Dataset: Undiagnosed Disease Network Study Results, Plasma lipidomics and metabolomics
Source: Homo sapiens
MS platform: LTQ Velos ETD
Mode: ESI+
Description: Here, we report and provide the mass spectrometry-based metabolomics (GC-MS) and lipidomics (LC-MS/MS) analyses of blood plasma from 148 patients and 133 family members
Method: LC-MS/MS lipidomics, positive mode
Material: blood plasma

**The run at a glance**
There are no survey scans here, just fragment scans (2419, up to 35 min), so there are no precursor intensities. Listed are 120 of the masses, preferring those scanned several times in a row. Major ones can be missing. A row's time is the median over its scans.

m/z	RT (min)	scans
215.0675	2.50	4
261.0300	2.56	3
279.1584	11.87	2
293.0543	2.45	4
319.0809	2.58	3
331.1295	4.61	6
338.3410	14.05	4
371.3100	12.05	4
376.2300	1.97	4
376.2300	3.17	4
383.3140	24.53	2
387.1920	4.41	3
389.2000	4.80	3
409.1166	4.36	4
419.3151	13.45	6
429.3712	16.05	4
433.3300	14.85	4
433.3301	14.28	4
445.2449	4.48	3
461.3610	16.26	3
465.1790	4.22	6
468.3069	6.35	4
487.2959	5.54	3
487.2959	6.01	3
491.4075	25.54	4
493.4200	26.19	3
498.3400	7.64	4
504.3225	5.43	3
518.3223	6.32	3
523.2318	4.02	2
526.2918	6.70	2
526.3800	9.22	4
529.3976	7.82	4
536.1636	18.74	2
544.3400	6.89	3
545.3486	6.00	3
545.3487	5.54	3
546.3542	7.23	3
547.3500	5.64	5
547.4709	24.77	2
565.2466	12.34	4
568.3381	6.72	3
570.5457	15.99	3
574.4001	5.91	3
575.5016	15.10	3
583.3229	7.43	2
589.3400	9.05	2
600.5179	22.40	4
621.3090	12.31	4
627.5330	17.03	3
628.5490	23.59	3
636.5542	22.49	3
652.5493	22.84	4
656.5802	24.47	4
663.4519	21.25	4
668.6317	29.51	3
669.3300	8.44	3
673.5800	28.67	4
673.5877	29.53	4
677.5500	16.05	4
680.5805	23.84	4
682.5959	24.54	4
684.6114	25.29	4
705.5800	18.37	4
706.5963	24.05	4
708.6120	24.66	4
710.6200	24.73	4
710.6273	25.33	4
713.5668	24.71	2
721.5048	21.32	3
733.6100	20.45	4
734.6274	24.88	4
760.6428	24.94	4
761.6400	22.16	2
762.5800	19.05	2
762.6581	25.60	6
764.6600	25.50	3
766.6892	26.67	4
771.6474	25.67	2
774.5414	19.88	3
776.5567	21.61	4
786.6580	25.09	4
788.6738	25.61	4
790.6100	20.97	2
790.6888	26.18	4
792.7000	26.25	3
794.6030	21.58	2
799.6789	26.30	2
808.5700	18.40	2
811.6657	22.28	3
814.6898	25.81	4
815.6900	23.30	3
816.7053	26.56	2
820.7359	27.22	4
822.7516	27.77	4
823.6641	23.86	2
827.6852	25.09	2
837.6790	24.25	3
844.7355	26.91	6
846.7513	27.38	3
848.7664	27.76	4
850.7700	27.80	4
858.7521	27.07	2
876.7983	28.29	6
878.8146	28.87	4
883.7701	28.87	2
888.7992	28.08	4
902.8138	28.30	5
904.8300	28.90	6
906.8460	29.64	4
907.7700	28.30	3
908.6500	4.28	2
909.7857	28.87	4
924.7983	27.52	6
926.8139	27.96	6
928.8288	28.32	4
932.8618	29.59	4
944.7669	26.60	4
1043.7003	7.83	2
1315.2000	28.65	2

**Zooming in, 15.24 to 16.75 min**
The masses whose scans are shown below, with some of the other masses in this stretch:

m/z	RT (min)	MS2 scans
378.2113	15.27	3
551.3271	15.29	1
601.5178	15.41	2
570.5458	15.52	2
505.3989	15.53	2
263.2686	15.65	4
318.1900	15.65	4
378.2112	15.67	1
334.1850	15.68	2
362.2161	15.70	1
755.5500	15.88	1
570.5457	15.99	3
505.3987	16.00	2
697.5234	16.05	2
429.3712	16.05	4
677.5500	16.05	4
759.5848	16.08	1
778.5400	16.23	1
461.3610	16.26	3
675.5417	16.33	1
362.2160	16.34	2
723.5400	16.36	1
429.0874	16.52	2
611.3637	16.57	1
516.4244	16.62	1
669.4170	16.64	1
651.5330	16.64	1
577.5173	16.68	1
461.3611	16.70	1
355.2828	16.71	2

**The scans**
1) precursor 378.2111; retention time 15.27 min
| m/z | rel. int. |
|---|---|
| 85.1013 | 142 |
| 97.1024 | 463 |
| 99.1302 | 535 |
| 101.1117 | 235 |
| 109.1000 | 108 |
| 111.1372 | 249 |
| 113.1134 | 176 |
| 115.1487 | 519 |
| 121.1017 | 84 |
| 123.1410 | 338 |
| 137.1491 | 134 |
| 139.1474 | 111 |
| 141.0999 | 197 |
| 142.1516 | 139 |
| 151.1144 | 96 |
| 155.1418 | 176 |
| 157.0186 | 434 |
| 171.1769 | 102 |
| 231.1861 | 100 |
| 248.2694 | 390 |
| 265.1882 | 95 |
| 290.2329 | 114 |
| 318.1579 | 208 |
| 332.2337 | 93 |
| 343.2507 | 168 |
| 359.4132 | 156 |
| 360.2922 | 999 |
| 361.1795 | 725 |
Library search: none. Formula: undetermined. By mass alone: 139.1474 C10H19+, 85.1013 C6H13+.

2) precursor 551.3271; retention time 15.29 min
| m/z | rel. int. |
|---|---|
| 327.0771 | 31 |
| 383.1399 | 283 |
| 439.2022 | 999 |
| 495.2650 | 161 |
[M+H]+ of C34H47O4P; best candidate, uncertain: bis(2,4-ditert-butylphenyl) phenyl phosphate, CC(C)(C)c1ccc(OP(=O)(Oc2ccccc2)Oc2ccc(C(C)(C)C)cc2C(C)(C)C)c(C(C)(C)C)c1. Confidence 0.55. Class: Organic phosphoric acids and derivatives.
Ranked candidates for C34H47O4P [M+H]+: bis(2,4-ditert-butylphenyl) phenyl phosphate, CC(C)(C)c1ccc(OP(=O)(Oc2ccccc2)Oc2ccc(C(C)(C)C)cc2C(C)(C)C)c(C(C)(C)C)c1, p=0.55; something else, p=0.45

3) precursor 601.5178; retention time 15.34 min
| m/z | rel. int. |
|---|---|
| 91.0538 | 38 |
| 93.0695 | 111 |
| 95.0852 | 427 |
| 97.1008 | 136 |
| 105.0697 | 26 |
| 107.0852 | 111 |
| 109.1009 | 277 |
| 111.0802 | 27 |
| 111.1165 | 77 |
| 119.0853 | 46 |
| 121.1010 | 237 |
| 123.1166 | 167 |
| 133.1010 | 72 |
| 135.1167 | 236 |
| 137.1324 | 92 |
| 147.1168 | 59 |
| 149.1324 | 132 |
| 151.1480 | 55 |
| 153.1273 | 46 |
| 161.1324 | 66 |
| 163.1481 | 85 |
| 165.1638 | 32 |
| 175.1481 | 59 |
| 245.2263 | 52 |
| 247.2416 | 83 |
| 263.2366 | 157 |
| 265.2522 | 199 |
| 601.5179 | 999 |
Likely formula C39H70O5 ([M+H-H2O]+, ion C39H69O4+). Confidence 0.84.

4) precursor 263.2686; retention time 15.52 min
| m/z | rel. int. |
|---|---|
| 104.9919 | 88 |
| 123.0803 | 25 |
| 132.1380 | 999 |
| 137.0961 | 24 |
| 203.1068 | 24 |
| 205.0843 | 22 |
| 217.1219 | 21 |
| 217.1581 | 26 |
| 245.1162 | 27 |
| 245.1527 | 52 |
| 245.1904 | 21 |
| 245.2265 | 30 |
Ion formula probably C14H35N2O2+. Confidence 0.74.

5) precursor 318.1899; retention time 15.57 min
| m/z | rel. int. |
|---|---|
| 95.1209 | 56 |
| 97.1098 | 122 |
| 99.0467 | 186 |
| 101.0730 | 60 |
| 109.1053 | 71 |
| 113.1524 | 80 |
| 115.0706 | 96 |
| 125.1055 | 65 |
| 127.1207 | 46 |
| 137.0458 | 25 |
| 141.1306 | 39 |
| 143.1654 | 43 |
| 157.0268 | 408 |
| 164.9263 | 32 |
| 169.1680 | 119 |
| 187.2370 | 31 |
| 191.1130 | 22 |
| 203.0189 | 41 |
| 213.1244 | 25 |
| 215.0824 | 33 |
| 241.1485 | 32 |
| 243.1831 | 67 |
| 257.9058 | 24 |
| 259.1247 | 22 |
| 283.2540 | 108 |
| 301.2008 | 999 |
Composition C15H28NO6+; not identified further. This scan alone may not settle the call. Some main peaks are unassigned, so the spectrum may be mixed.

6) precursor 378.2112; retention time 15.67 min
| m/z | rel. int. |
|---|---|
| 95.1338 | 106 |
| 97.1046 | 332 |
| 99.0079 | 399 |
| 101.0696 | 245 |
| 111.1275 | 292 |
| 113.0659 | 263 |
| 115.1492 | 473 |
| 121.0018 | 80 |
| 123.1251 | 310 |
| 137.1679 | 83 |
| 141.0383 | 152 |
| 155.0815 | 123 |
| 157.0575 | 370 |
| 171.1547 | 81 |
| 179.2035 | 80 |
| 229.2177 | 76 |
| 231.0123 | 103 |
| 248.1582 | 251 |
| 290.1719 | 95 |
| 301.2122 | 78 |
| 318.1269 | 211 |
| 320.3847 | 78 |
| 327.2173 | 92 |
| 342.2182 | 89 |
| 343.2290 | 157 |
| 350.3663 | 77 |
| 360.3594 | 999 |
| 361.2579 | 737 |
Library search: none. Formula: undetermined. By mass alone: 155.0815 C7H11N2O2+, 99.0079 C4H3O3+.

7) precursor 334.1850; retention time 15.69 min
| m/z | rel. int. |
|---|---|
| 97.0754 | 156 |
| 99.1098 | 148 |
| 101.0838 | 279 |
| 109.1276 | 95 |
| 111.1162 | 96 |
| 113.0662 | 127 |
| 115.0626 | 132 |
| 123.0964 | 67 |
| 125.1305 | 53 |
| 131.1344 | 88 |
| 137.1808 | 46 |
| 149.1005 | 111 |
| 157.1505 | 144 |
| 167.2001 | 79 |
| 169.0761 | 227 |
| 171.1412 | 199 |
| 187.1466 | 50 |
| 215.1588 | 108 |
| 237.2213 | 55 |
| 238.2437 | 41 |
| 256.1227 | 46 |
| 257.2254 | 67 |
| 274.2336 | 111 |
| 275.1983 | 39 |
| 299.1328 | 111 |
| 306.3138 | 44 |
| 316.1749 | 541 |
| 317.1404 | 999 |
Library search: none. Formula: undetermined. Neutral losses: H2O to 316.1749. By mass alone: 111.1162 C8H15+, 97.0754 C5H9N2+.

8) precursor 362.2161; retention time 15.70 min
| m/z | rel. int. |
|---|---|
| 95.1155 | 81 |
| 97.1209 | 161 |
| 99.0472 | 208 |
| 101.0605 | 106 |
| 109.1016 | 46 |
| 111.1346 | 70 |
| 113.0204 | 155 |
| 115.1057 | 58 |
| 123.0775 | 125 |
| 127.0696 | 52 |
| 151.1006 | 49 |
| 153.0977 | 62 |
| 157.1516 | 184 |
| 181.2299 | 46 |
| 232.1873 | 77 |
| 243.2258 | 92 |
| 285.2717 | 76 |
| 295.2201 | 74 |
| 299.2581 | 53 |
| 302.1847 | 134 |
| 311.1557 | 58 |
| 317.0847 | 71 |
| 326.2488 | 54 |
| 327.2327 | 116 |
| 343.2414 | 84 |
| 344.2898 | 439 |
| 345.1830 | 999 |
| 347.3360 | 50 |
Composition C17H32NO7+; not identified further. This scan alone may not settle the call.

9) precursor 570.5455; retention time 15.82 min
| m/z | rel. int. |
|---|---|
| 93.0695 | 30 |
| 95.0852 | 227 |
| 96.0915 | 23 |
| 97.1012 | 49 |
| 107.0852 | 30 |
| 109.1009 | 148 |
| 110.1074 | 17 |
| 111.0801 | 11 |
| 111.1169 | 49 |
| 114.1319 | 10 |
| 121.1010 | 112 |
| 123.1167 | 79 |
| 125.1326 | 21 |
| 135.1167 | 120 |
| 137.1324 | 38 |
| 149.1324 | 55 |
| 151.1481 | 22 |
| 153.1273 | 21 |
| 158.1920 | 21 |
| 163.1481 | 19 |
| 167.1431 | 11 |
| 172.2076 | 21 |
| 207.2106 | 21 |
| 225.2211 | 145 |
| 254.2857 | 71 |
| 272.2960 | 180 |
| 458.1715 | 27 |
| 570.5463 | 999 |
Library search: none. Formula: undetermined. By mass alone: 135.1167 C10H15+, 123.1167 C9H15+, 121.1010 C9H13+, 109.1009 C8H13+, 95.0852 C7H11+.

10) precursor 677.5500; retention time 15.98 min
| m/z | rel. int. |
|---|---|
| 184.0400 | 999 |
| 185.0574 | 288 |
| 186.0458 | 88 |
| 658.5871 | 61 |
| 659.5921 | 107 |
Reads as inorganic or metal-containing ion. This scan alone may not settle the call. Confidence 0.78.

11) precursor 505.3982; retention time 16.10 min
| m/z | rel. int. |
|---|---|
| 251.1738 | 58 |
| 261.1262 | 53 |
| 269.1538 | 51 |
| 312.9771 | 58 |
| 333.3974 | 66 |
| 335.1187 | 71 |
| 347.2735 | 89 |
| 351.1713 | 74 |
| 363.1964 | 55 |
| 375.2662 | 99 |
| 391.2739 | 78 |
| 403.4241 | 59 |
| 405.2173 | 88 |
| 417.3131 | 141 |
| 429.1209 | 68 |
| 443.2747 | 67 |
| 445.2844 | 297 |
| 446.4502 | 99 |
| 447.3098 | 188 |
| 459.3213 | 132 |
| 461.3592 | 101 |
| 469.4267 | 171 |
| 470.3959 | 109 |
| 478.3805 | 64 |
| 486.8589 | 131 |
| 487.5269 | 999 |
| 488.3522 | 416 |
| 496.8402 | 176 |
Ion formula probably C30H53N2O4+. This scan alone may not settle the call.

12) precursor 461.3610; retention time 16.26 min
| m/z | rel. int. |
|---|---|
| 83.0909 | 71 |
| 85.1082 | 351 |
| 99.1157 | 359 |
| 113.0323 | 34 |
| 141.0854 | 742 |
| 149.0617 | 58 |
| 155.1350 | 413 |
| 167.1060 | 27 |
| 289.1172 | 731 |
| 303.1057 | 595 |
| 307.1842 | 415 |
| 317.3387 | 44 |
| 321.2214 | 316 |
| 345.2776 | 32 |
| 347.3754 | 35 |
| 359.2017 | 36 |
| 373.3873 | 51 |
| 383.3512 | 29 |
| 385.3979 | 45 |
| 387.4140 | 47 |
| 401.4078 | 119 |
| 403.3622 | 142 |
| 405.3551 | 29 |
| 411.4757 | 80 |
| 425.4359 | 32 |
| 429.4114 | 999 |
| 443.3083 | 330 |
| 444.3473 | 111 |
Ion formula probably C29H49O4+. This scan alone may not settle the call. Some main peaks are unassigned, so the spectrum may be mixed.

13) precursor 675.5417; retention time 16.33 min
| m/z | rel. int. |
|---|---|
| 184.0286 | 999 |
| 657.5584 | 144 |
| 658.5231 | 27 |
Composition C37H76N2O6P+; not identified further. This scan alone may not settle the call. Confidence 0.90.

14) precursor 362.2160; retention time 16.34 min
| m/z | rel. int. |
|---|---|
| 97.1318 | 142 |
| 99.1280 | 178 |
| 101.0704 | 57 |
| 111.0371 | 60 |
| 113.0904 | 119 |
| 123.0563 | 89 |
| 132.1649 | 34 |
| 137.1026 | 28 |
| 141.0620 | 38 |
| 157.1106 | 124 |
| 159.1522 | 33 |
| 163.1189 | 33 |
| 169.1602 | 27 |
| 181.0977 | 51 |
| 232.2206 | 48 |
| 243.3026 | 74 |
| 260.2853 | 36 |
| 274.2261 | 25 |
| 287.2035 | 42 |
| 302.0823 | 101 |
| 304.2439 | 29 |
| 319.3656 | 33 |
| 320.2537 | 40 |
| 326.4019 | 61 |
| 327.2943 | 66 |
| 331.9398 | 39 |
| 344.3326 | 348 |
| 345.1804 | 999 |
Composition C17H32NO7+; not identified further. This scan alone may not settle the call.

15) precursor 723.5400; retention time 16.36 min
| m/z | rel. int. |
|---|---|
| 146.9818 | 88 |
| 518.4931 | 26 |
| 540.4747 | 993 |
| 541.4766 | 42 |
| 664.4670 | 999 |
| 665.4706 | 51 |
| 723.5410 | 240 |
A weak lead: SM 34:2;O2, C39H77N2O6P, [M+Na]+. Confidence 0.55.

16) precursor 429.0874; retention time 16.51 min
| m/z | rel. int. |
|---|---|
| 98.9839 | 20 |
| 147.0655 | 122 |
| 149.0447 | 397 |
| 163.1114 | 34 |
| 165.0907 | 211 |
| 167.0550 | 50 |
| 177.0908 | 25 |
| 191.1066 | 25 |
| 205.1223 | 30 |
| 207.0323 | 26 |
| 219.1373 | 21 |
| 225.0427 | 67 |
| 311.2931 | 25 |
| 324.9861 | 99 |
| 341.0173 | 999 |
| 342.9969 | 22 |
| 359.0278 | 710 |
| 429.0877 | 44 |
Reads as siloxane background ion. Confidence 0.95.

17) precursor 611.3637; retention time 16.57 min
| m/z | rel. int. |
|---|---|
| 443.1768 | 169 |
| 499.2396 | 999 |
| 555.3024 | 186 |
Ion formula probably C40H52O3P+. Confidence 0.66.
Ranked candidates for C40H51O3P [M+H]+: CC(C)(C)c1ccc(OP(Oc2ccc(-c3ccccc3)cc2)Oc2ccc(C(C)(C)C)cc2C(C)(C)C)c(C(C)(C)C)c1 (in silico), p=0.10; something else, p=0.90

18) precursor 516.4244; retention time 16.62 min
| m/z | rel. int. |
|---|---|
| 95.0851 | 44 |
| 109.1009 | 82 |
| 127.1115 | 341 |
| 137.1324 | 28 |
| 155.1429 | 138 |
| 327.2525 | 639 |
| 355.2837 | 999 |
Likely formula C29H54O6 ([M+NH4]+, ion C29H58NO6+). Confidence 0.99.

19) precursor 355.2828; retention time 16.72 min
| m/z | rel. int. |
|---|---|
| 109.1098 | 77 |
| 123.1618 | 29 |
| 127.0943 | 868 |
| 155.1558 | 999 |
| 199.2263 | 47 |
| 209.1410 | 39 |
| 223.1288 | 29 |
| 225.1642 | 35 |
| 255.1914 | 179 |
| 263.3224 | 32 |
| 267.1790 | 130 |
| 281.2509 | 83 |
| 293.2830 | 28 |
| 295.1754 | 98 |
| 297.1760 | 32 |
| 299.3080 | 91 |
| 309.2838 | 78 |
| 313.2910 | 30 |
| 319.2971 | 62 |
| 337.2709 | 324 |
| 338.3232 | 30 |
Composition C21H39O4+; not identified further. This scan alone may not settle the call.

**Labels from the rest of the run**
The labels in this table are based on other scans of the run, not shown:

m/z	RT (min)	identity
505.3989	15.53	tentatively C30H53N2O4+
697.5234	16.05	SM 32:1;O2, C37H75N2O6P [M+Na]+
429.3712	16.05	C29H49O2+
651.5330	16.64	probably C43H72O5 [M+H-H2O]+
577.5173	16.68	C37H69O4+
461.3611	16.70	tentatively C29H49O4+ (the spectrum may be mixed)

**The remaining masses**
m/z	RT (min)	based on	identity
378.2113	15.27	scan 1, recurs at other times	unassigned (perhaps background, or a peak's tail)
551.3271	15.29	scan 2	tentatively bis(2,4-ditert-butylphenyl) phenyl phosphate, C34H47O4P [M+H]+, usually a lab contaminant
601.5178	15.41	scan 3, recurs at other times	probably C39H70O5 [M+H-H2O]+ (perhaps background, or a peak's tail)
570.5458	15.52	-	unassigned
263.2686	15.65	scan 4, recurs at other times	tentatively C14H35N2O2+ (perhaps background, or a peak's tail)
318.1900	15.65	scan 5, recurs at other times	probably C15H28NO6+ (the spectrum may be mixed) (perhaps background, or a peak's tail)
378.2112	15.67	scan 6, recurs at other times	unassigned (perhaps background, or a peak's tail)
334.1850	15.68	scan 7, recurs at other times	unassigned (perhaps background, or a peak's tail)
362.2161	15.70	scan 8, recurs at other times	probably C17H32NO7+ (perhaps background, or a peak's tail)
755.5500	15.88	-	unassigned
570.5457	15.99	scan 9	unassigned
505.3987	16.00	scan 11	tentatively C30H53N2O4+
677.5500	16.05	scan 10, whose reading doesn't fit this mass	unassigned
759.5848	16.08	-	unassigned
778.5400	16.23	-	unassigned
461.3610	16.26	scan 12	tentatively C29H49O4+ (the spectrum may be mixed)
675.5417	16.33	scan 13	probably C37H76N2O6P+
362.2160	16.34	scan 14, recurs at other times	probably C17H32NO7+ (perhaps background, or a peak's tail)
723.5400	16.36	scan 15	tentatively SM 34:2;O2, C39H77N2O6P [M+Na]+
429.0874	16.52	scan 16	probably a siloxane background ion
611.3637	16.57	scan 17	tentatively C40H52O3P+
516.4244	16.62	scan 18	probably C29H54O6 [M+NH4]+
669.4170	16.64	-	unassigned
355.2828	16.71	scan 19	probably C21H39O4+